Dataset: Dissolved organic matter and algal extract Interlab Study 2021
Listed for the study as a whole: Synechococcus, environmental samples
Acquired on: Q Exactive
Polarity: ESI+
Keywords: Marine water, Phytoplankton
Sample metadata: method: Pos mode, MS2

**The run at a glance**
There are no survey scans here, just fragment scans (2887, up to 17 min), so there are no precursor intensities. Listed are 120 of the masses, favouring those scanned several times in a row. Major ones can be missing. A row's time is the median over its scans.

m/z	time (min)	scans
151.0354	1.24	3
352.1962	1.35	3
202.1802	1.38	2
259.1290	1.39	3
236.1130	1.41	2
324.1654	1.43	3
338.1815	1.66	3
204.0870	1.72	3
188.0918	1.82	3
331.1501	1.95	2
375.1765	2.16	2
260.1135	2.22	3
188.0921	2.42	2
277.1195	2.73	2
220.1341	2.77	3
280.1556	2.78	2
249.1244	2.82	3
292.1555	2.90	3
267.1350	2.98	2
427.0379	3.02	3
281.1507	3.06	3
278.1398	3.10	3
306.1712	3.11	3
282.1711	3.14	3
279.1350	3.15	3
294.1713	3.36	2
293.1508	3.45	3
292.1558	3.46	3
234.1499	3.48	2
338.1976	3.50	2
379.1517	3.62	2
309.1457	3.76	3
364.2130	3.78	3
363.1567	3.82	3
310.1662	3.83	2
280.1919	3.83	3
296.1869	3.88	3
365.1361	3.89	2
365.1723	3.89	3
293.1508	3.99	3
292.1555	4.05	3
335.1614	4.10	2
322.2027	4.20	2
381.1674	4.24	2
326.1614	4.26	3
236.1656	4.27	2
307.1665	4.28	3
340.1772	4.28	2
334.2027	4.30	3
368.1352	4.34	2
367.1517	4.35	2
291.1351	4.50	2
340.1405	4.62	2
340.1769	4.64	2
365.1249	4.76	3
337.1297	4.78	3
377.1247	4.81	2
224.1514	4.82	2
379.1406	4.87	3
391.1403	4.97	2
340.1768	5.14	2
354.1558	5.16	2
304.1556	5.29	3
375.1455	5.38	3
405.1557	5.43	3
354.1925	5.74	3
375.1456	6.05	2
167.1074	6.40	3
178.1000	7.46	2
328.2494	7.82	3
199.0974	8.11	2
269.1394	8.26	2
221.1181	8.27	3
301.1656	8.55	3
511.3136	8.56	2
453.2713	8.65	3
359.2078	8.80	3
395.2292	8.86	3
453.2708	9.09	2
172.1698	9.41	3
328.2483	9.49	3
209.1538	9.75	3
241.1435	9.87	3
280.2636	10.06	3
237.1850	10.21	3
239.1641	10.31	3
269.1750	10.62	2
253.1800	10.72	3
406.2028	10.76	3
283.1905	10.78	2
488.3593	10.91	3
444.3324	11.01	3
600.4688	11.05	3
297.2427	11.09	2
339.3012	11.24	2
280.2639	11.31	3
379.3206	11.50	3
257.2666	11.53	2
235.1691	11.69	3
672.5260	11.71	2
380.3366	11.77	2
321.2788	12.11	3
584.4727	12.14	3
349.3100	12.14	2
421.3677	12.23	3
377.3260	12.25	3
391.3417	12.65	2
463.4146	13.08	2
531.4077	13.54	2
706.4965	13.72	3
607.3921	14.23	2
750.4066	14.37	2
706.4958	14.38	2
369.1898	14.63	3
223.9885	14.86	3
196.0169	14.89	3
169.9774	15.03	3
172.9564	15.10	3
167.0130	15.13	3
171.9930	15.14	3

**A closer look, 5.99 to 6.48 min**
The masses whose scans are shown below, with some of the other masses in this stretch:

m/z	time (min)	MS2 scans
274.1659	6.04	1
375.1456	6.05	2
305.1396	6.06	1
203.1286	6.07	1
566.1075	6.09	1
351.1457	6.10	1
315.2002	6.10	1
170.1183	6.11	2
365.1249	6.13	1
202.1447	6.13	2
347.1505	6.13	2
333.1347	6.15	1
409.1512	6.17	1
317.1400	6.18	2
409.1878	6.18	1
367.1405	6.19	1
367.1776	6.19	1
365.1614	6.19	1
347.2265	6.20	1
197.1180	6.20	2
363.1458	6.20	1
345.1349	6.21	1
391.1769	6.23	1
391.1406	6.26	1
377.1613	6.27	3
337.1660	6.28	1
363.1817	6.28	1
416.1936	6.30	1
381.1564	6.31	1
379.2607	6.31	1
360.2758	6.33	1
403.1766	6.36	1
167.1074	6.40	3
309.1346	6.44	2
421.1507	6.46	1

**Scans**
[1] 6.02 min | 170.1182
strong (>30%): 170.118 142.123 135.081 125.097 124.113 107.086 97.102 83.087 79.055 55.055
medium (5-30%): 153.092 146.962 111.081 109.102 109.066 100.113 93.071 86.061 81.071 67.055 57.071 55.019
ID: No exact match. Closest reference: Azelaic acid, O=C(O)CCCCCCCC(=O)O ([M+H-H2O]+ 171.1016), shifted by -0.9840 (+HN -O). 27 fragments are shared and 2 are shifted. That gives C9H16NO2+. The scaffold is a hypothesis.
Peak formulas, by exact mass:
- 55.019 C3H3O+ loss of C6H13NO
- 55.055 C4H7+ loss of C5H9NO2
- 67.055 C5H7+ loss of C4H9NO2
- 79.055 C6H7+ loss of C3H9NO2
- 81.071 C6H9+ loss of C3H7NO2
- 83.087 C6H11+ loss of C3H5NO2
- 93.071 C7H9+ loss of C2H7NO2
- 97.102 C7H13+ loss of C2H3NO2
- 100.113 C6H14N+ loss of C3H2O2
- 107.086 C8H11+ loss of CH5NO2
- 109.066 C7H9O+ loss of C2H7NO
- 111.081 C7H11O+ loss of C2H5NO
- 124.113 C8H14N+ loss of CH2O2
- 125.097 C8H13O+ loss of CH3NO
- 135.081 C9H11O+ loss of H2O + NH3
- 153.092 C9H13O2+ loss of NH3
- 170.118 precursor

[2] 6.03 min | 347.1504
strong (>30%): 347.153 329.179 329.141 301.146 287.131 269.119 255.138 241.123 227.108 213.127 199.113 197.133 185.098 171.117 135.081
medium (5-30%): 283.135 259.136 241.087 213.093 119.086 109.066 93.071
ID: Likely formula C19H22O6 ([M+H]+, ion C19H23O6+). (p = 0.88).
Peak formulas, by exact mass:
- 93.071 C7H9+
- 109.066 C7H9O+
- 119.086 C9H11+
- 135.081 C9H11O+
- 171.117 C13H15+ loss of C6H8O6
- 185.098 C13H13O+ loss of C6H10O5
- 197.133 C15H17+ loss of C4H6O6
- 199.113 C14H15O+ loss of C5H8O5
- 213.093 C14H13O2+ loss of C5H10O4
- 213.127 C15H17O+ loss of C4H6O5
- 227.108 C15H15O2+ loss of C4H8O4
- 241.087 C15H13O3+ loss of C4H10O3
- 241.123 C16H17O2+ loss of C3H6O4
- 255.138 C17H19O2+ loss of C2H4O4
- 259.136 C16H19O3+ loss of C3H4O3
- 269.119 C17H17O3+ loss of C2H6O3
- 283.135 C18H19O3+ loss of CH2O2 + H2O
- 287.131 C17H19O4+ loss of C2H4O2
- 301.146 C18H21O4+ loss of CH2O2
- 329.141 C19H21O5+ loss of H2O
- 347.153 precursor

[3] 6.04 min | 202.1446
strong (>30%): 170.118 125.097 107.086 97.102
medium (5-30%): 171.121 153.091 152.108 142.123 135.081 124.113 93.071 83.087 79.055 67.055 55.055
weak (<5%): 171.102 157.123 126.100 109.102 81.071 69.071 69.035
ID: Likely formula C10H19NO3 ([M+H]+, ion C10H20NO3+). (p = 0.98).
Possible structures for C10H19NO3 [M+H]+ (probability):
- methyl 9-amino-9-oxononanoate, COC(=O)CCCCCCCC(N)=O: 42%
- 10-amino-10-oxodecanoic acid, NC(=O)CCCCCCCCC(=O)O: 3%
- 8-amino-3,6-dimethyl-8-oxooctanoic acid, CC(CCC(C)CC(=O)O)CC(N)=O: 3%
- none of these: 52%
Peak formulas, by exact mass:
- 55.055 C4H7+ loss of C6H13NO3
- 67.055 C5H7+ loss of C5H13NO3
- 69.035 C4H5O+ loss of C6H15NO2
- 79.055 C6H7+
- 81.071 C6H9+ loss of C4H11NO3
- 83.087 C6H11+ loss of C4H9NO3
- 93.071 C7H9+
- 97.102 C7H13+ loss of C3H7NO3
- 107.086 C8H11+
- 124.113 C8H14N+ loss of C2H6O3
- 125.097 C8H13O+ loss of C2H7NO2
- 135.081 C9H11O+
- 142.123 C8H16NO+ loss of C2H4O2
- 152.108 C9H14NO+
- 153.091 C9H13O2+
- 157.123 C9H17O2+ loss of CH3NO
- 170.118 C9H16NO2+ loss of CH4O

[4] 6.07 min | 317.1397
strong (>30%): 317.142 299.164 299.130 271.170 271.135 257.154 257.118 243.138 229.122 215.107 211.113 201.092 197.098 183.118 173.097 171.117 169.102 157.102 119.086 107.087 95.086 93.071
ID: Composition C18H21O5+; not identified further. (p = 0.97).
Peak formulas, by exact mass:
- 93.071 C7H9+
- 95.086 C7H11+
- 107.087 C8H11+
- 119.086 C9H11+ loss of C9H10O5
- 157.102 C12H13+ loss of C6H8O5
- 169.102 C13H13+ loss of C5H8O5
- 171.117 C13H15+ loss of C5H6O5
- 173.097 C12H13O+ loss of C6H8O4
- 183.118 C14H15+ loss of C4H6O5
- 197.098 C14H13O+ loss of C4H8O4
- 201.092 C13H13O2+ loss of C5H8O3
- 211.113 C15H15O+ loss of C3H6O4
- 215.107 C14H15O2+ loss of C4H6O3
- 229.122 C15H17O2+ loss of C3H4O3
- 243.138 C16H19O2+ loss of C2H2O3
- 257.118 C16H17O3+ loss of C2H4O2
- 271.135 C17H19O3+ loss of CH2O2
- 299.130 C18H19O4+ loss of H2O
- 317.142 precursor

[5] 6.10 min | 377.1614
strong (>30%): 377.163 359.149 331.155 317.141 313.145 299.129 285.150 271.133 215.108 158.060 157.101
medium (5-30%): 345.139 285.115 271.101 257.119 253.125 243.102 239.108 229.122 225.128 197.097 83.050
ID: Likely formula C20H24O7 ([M+H]+, ion C20H25O7+). (p = 0.79).
Peak formulas, by exact mass:
- 83.050 C5H7O+
- 157.101 C12H13+
- 197.097 C14H13O+ loss of C6H12O6
- 215.108 C14H15O2+ loss of C6H10O5
- 225.128 C16H17O+ loss of C4H8O6
- 229.122 C15H17O2+ loss of C5H8O5
- 239.108 C16H15O2+ loss of C4H10O5
- 243.102 C15H15O3+ loss of C5H10O4
- 253.125 C17H17O2+ loss of C3H8O5
- 257.119 C16H17O3+ loss of C4H8O4
- 271.133 C17H19O3+ loss of C3H6O4
- 285.115 C17H17O4+ loss of C3H8O3
- 285.150 C18H21O3+ loss of C2H4O4
- 299.129 C18H19O4+ loss of C2H6O3
- 313.145 C19H21O4+ loss of CH2O2 + H2O
- 317.141 C18H21O5+ loss of C2H4O2
- 331.155 C19H23O5+ loss of CH2O2
- 359.149 C20H23O6+ loss of H2O
- 377.163 precursor

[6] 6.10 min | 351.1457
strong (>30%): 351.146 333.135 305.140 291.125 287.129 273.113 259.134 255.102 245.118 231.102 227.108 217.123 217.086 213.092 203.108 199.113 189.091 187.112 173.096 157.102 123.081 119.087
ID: Reads as calcium adduct ion (CaC18H28O2Cl+). (p = 0.52)

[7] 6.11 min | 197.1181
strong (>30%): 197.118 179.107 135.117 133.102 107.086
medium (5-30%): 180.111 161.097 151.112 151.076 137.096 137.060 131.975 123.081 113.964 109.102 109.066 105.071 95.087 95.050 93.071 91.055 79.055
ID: Likely Loliolide, CC1(C)CC(O)CC2(C)OC(=O)C=C12 (C11H16O3, [M+H]+). (p = 0.83).
Possible structures for C11H16O3 [M+H]+ (probability):
- Loliolide, CC1(C)CC(O)CC2(C)OC(=O)C=C12: 83%
- none of these: 17%
Peak formulas, by exact mass:
- 79.055 C6H7+ loss of C5H10O3
- 91.055 C7H7+ loss of C4H10O3
- 93.071 C7H9+ loss of C4H8O3
- 95.050 C6H7O+ loss of C5H10O2
- 95.087 C7H11+ loss of C4H6O3
- 105.071 C8H9+ loss of C3H8O3
- 107.086 C8H11+ loss of C3H6O3
- 109.066 C7H9O+ loss of C4H8O2
- 109.102 C8H13+ loss of C3H4O3
- 135.117 C10H15+ loss of CH2O3
- 137.060 C8H9O2+ loss of C3H8O
- 151.076 C9H11O2+ loss of C2H6O
- 151.112 C10H15O+ loss of CH2O2
- 161.097 C11H13O+ loss of 2 H2O
- 179.107 C11H15O2+ loss of H2O
- 197.118 precursor

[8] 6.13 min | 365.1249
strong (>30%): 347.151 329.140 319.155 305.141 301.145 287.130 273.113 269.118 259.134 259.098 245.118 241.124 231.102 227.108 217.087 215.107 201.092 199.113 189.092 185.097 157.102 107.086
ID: Reads as calcium adduct ion (CaC13H24N3O5Na+). (p = 0.63)

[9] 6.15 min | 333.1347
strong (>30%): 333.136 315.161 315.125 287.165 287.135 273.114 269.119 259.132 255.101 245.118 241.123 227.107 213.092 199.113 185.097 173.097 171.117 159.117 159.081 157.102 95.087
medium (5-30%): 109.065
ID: Composition C18H21O6+; not identified further. (p = 0.99).
Peak formulas, by exact mass:
- 95.087 C7H11+
- 109.065 C7H9O+
- 157.102 C12H13+ loss of C6H8O6
- 159.081 C11H11O+ loss of C7H10O5
- 159.117 C12H15+ loss of C6H6O6
- 171.117 C13H15+ loss of C5H6O6
- 173.097 C12H13O+ loss of C6H8O5
- 185.097 C13H13O+ loss of C5H8O5
- 199.113 C14H15O+ loss of C4H6O5
- 213.092 C14H13O2+ loss of C4H8O4
- 227.107 C15H15O2+ loss of C3H6O4
- 241.123 C16H17O2+ loss of C2H4O4
- 245.118 C15H17O3+ loss of C3H4O3
- 255.101 C16H15O3+ loss of C2H6O3
- 259.132 C16H19O3+ loss of C2H2O3
- 269.119 C17H17O3+ loss of CH2O2 + H2O
- 273.114 C16H17O4+ loss of C2H4O2
- 315.125 C18H19O5+ loss of H2O
- 333.136 precursor

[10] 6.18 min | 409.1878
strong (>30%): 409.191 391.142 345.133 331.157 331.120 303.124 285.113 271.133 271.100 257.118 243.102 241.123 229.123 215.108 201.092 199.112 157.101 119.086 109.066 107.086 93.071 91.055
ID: Likely formula C21H28O8 ([M+H]+, ion C21H29O8+). This scan alone may not settle the call. (p = 0.90).
Peak formulas, by exact mass:
- 91.055 C7H7+
- 93.071 C7H9+
- 107.086 C8H11+
- 109.066 C7H9O+
- 119.086 C9H11+
- 157.101 C12H13+
- 199.112 C14H15O+
- 201.092 C13H13O2+
- 215.108 C14H15O2+ loss of C7H14O6
- 229.123 C15H17O2+ loss of C6H12O6
- 241.123 C16H17O2+ loss of C5H12O6
- 243.102 C15H15O3+ loss of C6H14O5
- 257.118 C16H17O3+ loss of C5H12O5
- 271.133 C17H19O3+ loss of C4H10O5
- 303.124 C17H19O5+ loss of C4H10O3
- 331.120 C18H19O6+
- 331.157 C19H23O5+ loss of C2H6O3
- 345.133 C19H21O6+
- 409.191 precursor

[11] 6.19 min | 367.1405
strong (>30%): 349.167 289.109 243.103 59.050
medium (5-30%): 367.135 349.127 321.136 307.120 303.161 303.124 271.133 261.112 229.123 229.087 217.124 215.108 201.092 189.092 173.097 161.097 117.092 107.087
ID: Composition C18H23O8+; not identified further. (p = 0.99).
Peak formulas, by exact mass:
- 59.050 C3H7O+
- 107.087 C8H11+
- 117.092 C6H13O2+
- 161.097 C11H13O+
- 173.097 C12H13O+ loss of C6H10O7
- 189.092 C12H13O2+ loss of C6H10O6
- 201.092 C13H13O2+ loss of C5H10O6
- 215.108 C14H15O2+ loss of C4H8O6
- 217.124 C14H17O2+ loss of C4H6O6
- 229.087 C14H13O3+ loss of C4H10O5
- 229.123 C15H17O2+ loss of C3H6O6
- 243.103 C15H15O3+ loss of C3H8O5
- 261.112 C15H17O4+ loss of C3H6O4
- 271.133 C17H19O3+ loss of CH4O5
- 289.109 C16H17O5+ loss of C2H6O3
- 303.124 C17H19O5+ loss of CH2O2 + H2O
- 307.120 C16H19O6+ loss of C2H4O2
- 321.136 C17H21O6+ loss of CH2O2
- 349.127 C18H21O7+ loss of H2O

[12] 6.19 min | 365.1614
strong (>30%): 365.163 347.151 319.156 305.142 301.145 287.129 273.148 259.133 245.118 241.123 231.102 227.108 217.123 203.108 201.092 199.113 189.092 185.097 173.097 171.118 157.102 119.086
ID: Likely formula C19H24O7 ([M+H]+, ion C19H25O7+). (p = 0.93).
Peak formulas, by exact mass:
- 119.086 C9H11+
- 157.102 C12H13+
- 171.118 C13H15+ loss of C6H10O7
- 173.097 C12H13O+ loss of C7H12O6
- 185.097 C13H13O+ loss of C6H12O6
- 189.092 C12H13O2+ loss of C7H12O5
- 199.113 C14H15O+ loss of C5H10O6
- 201.092 C13H13O2+ loss of C6H12O5
- 203.108 C13H15O2+ loss of C6H10O5
- 217.123 C14H17O2+ loss of C5H8O5
- 227.108 C15H15O2+ loss of C4H10O5
- 231.102 C14H15O3+ loss of C5H10O4
- 241.123 C16H17O2+ loss of C3H8O5
- 245.118 C15H17O3+ loss of C4H8O4
- 259.133 C16H19O3+ loss of C3H6O4
- 273.148 C17H21O3+ loss of C2H4O4
- 287.129 C17H19O4+ loss of C2H6O3
- 301.145 C18H21O4+ loss of CH2O2 + H2O
- 305.142 C17H21O5+ loss of C2H4O2
- 319.156 C18H23O5+ loss of CH2O2
- 347.151 C19H23O6+ loss of H2O
- 365.163 precursor

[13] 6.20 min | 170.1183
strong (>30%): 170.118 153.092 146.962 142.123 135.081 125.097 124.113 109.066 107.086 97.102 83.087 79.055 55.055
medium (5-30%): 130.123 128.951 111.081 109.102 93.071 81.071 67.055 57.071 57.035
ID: Composition C9H16NO2+; not identified further. May be an in-source fragment. (p = 1.00).
Peak formulas, by exact mass:
- 55.055 C4H7+ loss of C5H9NO2
- 57.035 C3H5O+ loss of C6H11NO
- 57.071 C4H9+ loss of C5H7NO2
- 67.055 C5H7+ loss of C4H9NO2
- 79.055 C6H7+ loss of C3H9NO2
- 81.071 C6H9+ loss of C3H7NO2
- 83.087 C6H11+ loss of C3H5NO2
- 93.071 C7H9+ loss of C2H7NO2
- 97.102 C7H13+ loss of C2H3NO2
- 107.086 C8H11+ loss of CH5NO2
- 109.066 C7H9O+ loss of C2H7NO
- 109.102 C8H13+ loss of CH3NO2
- 111.081 C7H11O+ loss of C2H5NO
- 124.113 C8H14N+ loss of CH2O2
- 125.097 C8H13O+ loss of CH3NO
- 135.081 C9H11O+ loss of H2O + NH3
- 142.123 C8H16NO+ loss of CO
- 153.092 C9H13O2+ loss of NH3
- 170.118 precursor

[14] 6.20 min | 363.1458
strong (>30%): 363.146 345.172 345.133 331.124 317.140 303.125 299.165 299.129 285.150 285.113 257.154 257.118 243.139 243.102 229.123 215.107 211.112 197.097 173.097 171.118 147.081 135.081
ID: Likely formula C19H22O7 ([M+H]+, ion C19H23O7+). (p = 0.83).
Peak formulas, by exact mass:
- 135.081 C9H11O+
- 147.081 C10H11O+
- 171.118 C13H15+ loss of C6H8O7
- 173.097 C12H13O+ loss of C7H10O6
- 197.097 C14H13O+ loss of C5H10O6
- 211.112 C15H15O+ loss of C4H8O6
- 215.107 C14H15O2+ loss of C5H8O5
- 229.123 C15H17O2+ loss of C4H6O5
- 243.102 C15H15O3+ loss of C4H8O4
- 243.139 C16H19O2+ loss of C3H4O5
- 257.118 C16H17O3+ loss of C3H6O4
- 257.154 C17H21O2+ loss of C2H2O5
- 285.113 C17H17O4+ loss of C2H6O3
- 285.150 C18H21O3+ loss of CH2O4
- 299.129 C18H19O4+ loss of CH2O2 + H2O
- 303.125 C17H19O5+ loss of C2H4O2
- 317.140 C18H21O5+ loss of CH2O2
- 345.133 C19H21O6+ loss of H2O
- 363.146 precursor

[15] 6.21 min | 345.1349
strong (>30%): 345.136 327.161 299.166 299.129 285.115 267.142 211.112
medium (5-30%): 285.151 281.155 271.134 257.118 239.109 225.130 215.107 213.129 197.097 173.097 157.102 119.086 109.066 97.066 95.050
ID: Tentative composition C19H21O6+. (p = 0.83).
Peak formulas, by exact mass:
- 95.050 C6H7O+
- 97.066 C6H9O+
- 109.066 C7H9O+
- 119.086 C9H11+
- 157.102 C12H13+ loss of C7H8O6
- 173.097 C12H13O+ loss of C7H8O5
- 197.097 C14H13O+ loss of C5H8O5
- 211.112 C15H15O+ loss of C4H6O5
- 213.129 C15H17O+ loss of C4H4O5
- 215.107 C14H15O2+ loss of C5H6O4
- 225.130 C16H17O+ loss of C3H4O5
- 239.109 C16H15O2+ loss of C3H6O4
- 257.118 C16H17O3+ loss of C3H4O3
- 267.142 C18H19O2+ loss of CH2O4
- 271.134 C17H19O3+ loss of C2H2O3
- 285.115 C17H17O4+ loss of C2H4O2
- 299.129 C18H19O4+ loss of CH2O2
- 345.136 precursor

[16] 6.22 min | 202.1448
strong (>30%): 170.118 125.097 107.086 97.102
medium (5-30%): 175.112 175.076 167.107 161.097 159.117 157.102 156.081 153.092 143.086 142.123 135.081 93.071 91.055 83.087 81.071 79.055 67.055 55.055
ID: Likely formula C10H19NO3 ([M+H]+, ion C10H20NO3+). (p = 0.95). Likely class: Fatty Acyls.
Possible structures for C10H19NO3 [M+H]+ (probability):
- methyl 9-amino-9-oxononanoate, COC(=O)CCCCCCCC(N)=O: 42%
- 10-amino-10-oxodecanoic acid, NC(=O)CCCCCCCCC(=O)O: 3%
- 8-amino-3,6-dimethyl-8-oxooctanoic acid, CC(CCC(C)CC(=O)O)CC(N)=O: 3%
- none of these: 52%
Peak formulas, by exact mass:
- 55.055 C4H7+ loss of C6H13NO3
- 67.055 C5H7+ loss of C5H13NO3
- 79.055 C6H7+
- 81.071 C6H9+ loss of C4H11NO3
- 83.087 C6H11+ loss of C4H9NO3
- 91.055 C7H7+
- 93.071 C7H9+
- 97.102 C7H13+ loss of C3H7NO3
- 107.086 C8H11+
- 125.097 C8H13O+ loss of C2H7NO2
- 135.081 C9H11O+
- 142.123 C8H16NO+ loss of C2H4O2
- 153.092 C9H13O2+
- 167.107 C10H15O2+ loss of H2O + NH3
- 170.118 C9H16NO2+ loss of CH4O

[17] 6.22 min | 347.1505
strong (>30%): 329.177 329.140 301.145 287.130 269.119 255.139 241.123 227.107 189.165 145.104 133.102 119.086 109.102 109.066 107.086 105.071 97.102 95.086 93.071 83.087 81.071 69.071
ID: Likely formula C19H22O6 ([M+H]+, ion C19H23O6+). (p = 0.93).
Peak formulas, by exact mass:
- 69.071 C5H9+
- 81.071 C6H9+
- 83.087 C6H11+
- 93.071 C7H9+
- 95.086 C7H11+
- 97.102 C7H13+
- 105.071 C8H9+
- 107.086 C8H11+
- 109.066 C7H9O+
- 109.102 C8H13+
- 119.086 C9H11+
- 227.107 C15H15O2+ loss of C4H8O4
- 241.123 C16H17O2+ loss of C3H6O4
- 255.139 C17H19O2+ loss of C2H4O4
- 269.119 C17H17O3+ loss of C2H6O3
- 287.130 C17H19O4+ loss of C2H4O2
- 301.145 C18H21O4+ loss of CH2O2
- 329.140 C19H21O5+ loss of H2O

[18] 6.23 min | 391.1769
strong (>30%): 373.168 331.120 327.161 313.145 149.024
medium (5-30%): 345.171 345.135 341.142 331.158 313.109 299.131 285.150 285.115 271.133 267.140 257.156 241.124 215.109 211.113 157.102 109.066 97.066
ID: Mass differences fit H2O to 373.168, CH2O2 to 345.171, CH2O2 + H2O to 327.161, C6H12O6 to 211.113. Candidate ion formulas, none certain: C21H27O7+ 0.81; C22H23N4O3+ 0.08. If right, neutral C21H26O7, [M+H]+. Under C21H27O7+: fragment formulas: 373.168 C21H25O6+, 345.171 C20H25O5+, 345.135 C19H21O6+, 341.142 C20H21O5+, 331.158 C19H23O5+, 331.120 C18H19O6+, 327.161 C20H23O4+, 313.145 C19H21O4+, 313.109 C18H17O5+, 299.131 C18H19O4+, 285.150 C18H21O3+, 285.115 C17H17O4+, 271.133 C17H19O3+, 267.140 C18H19O2+, 257.156 C17H21O2+, 241.124 C16H17O2+, 215.109 C14H15O2+, 211.113 C15H15O+, 157.102 C12H13+, 149.024 C8H5O3+, 109.066 C7H9O+, 97.066 C6H9O+.

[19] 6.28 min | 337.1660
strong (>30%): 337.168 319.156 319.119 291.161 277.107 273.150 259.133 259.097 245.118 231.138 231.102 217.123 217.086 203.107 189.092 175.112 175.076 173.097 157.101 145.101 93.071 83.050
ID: Likely formula C18H24O6 ([M+H]+, ion C18H25O6+). (p = 0.95).
Peak formulas, by exact mass:
- 83.050 C5H7O+
- 93.071 C7H9+
- 145.101 C11H13+ loss of C7H12O6
- 157.101 C12H13+ loss of C6H12O6
- 173.097 C12H13O+ loss of C6H12O5
- 175.076 C11H11O2+ loss of C7H14O4
- 175.112 C12H15O+ loss of C6H10O5
- 189.092 C12H13O2+ loss of C6H12O4
- 203.107 C13H15O2+ loss of C5H10O4
- 217.086 C13H13O3+ loss of C5H12O3
- 217.123 C14H17O2+ loss of C4H8O4
- 231.102 C14H15O3+ loss of C4H10O3
- 231.138 C15H19O2+ loss of C3H6O4
- 245.118 C15H17O3+ loss of C3H8O3
- 259.097 C15H15O4+
- 259.133 C16H19O3+ loss of C2H6O3
- 273.150 C17H21O3+ loss of CH2O2 + H2O
- 277.107 C15H17O5+ loss of C3H8O
- 291.161 C17H23O4+ loss of CH2O2
- 319.156 C18H23O5+ loss of H2O
- 337.168 precursor

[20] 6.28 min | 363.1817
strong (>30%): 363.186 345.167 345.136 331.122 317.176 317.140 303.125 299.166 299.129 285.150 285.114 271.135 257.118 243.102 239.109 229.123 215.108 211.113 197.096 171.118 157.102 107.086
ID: Likely formula C20H26O6 ([M+H]+, ion C20H27O6+). (p = 0.92).
Peak formulas, by exact mass:
- 107.086 C8H11+
- 157.102 C12H13+
- 171.118 C13H15+ loss of C7H12O6
- 197.096 C14H13O+ loss of C6H14O5
- 211.113 C15H15O+ loss of C5H12O5
- 215.108 C14H15O2+ loss of C6H12O4
- 229.123 C15H17O2+ loss of C5H10O4
- 243.102 C15H15O3+ loss of C5H12O3
- 257.118 C16H17O3+ loss of C4H10O3
- 271.135 C17H19O3+ loss of C3H8O3
- 285.114 C17H17O4+
- 285.150 C18H21O3+ loss of C2H6O3
- 299.129 C18H19O4+
- 299.166 C19H23O3+ loss of CH2O2 + H2O
- 303.125 C17H19O5+ loss of C3H8O
- 317.140 C18H21O5+ loss of C2H6O
- 317.176 C19H25O4+ loss of CH2O2
- 345.167 C20H25O5+ loss of H2O
- 363.186 precursor

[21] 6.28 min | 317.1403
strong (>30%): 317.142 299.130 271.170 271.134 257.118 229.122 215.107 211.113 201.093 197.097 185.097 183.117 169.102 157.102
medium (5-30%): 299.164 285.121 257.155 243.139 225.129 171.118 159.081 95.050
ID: Composition C18H21O5+; not identified further. (p = 0.94).
Peak formulas, by exact mass:
- 95.050 C6H7O+
- 157.102 C12H13+ loss of C6H8O5
- 159.081 C11H11O+ loss of C7H10O4
- 169.102 C13H13+ loss of C5H8O5
- 171.118 C13H15+ loss of C5H6O5
- 183.117 C14H15+ loss of C4H6O5
- 185.097 C13H13O+ loss of C5H8O4
- 197.097 C14H13O+ loss of C4H8O4
- 201.093 C13H13O2+ loss of C5H8O3
- 211.113 C15H15O+ loss of C3H6O4
- 215.107 C14H15O2+ loss of C4H6O3
- 225.129 C16H17O+ loss of C2H4O4
- 229.122 C15H17O2+ loss of C3H4O3
- 243.139 C16H19O2+ loss of C2H2O3
- 257.118 C16H17O3+ loss of C2H4O2
- 271.134 C17H19O3+ loss of CH2O2
- 299.130 C18H19O4+ loss of H2O
- 317.142 precursor

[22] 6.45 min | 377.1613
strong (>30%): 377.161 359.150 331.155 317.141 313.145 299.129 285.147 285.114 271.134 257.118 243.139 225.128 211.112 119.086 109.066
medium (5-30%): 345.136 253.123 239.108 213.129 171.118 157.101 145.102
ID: Likely formula C20H24O7 ([M+H]+, ion C20H25O7+). (p = 0.85).
Peak formulas, by exact mass:
- 109.066 C7H9O+
- 119.086 C9H11+
- 145.102 C11H13+
- 157.101 C12H13+
- 171.118 C13H15+
- 211.112 C15H15O+ loss of C5H10O6
- 213.129 C15H17O+ loss of C5H8O6
- 225.128 C16H17O+ loss of C4H8O6
- 239.108 C16H15O2+ loss of C4H10O5
- 243.139 C16H19O2+ loss of C4H6O5
- 253.123 C17H17O2+ loss of C3H8O5
- 257.118 C16H17O3+ loss of C4H8O4
- 271.134 C17H19O3+ loss of C3H6O4
- 285.114 C17H17O4+ loss of C3H8O3
- 285.147 C18H21O3+ loss of C2H4O4
- 299.129 C18H19O4+ loss of C2H6O3
- 313.145 C19H21O4+ loss of CH2O2 + H2O
- 317.141 C18H21O5+ loss of C2H4O2
- 331.155 C19H23O5+ loss of CH2O2
- 345.136 C19H21O6+ loss of CH4O
- 359.150 C20H23O6+ loss of H2O
- 377.161 precursor

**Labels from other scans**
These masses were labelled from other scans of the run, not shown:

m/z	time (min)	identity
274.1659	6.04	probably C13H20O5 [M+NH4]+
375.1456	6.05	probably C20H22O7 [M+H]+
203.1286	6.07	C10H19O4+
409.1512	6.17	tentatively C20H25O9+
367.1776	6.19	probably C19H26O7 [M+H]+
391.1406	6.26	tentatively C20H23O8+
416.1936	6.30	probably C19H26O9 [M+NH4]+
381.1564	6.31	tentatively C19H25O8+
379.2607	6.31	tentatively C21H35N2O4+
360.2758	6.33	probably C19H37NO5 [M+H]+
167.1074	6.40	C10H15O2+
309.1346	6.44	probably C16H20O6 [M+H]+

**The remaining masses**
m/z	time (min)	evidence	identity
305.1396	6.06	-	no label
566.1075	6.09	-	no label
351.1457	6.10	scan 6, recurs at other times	probably a calcium adduct ion (perhaps background, or a peak's tail)
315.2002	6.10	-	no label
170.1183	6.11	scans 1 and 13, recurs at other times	C9H16NO2+ (perhaps background, or a peak's tail)
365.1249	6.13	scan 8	probably a calcium adduct ion
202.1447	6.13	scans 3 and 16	probably C10H19NO3 [M+H]+
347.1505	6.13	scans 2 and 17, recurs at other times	probably C19H22O6 [M+H]+ (perhaps background, or a peak's tail)
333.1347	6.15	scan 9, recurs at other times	C18H21O6+ (perhaps background, or a peak's tail)
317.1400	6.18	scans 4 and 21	C18H21O5+
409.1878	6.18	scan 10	probably C21H28O8 [M+H]+
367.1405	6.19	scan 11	C18H23O8+
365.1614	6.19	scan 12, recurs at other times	probably C19H24O7 [M+H]+ (perhaps background, or a peak's tail)
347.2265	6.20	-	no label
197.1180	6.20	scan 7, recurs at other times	likely Loliolide, C11H16O3 [M+H]+ (perhaps background, or a peak's tail)
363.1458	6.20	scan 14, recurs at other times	probably C19H22O7 [M+H]+ (perhaps background, or a peak's tail)
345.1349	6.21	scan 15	tentatively C19H21O6+
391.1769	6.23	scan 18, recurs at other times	no label (perhaps background, or a peak's tail)
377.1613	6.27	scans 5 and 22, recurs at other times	probably C20H24O7 [M+H]+ (perhaps background, or a peak's tail)
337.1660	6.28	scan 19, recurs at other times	probably C18H24O6 [M+H]+ (perhaps background, or a peak's tail)
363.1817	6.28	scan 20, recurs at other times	probably C20H26O6 [M+H]+ (perhaps background, or a peak's tail)
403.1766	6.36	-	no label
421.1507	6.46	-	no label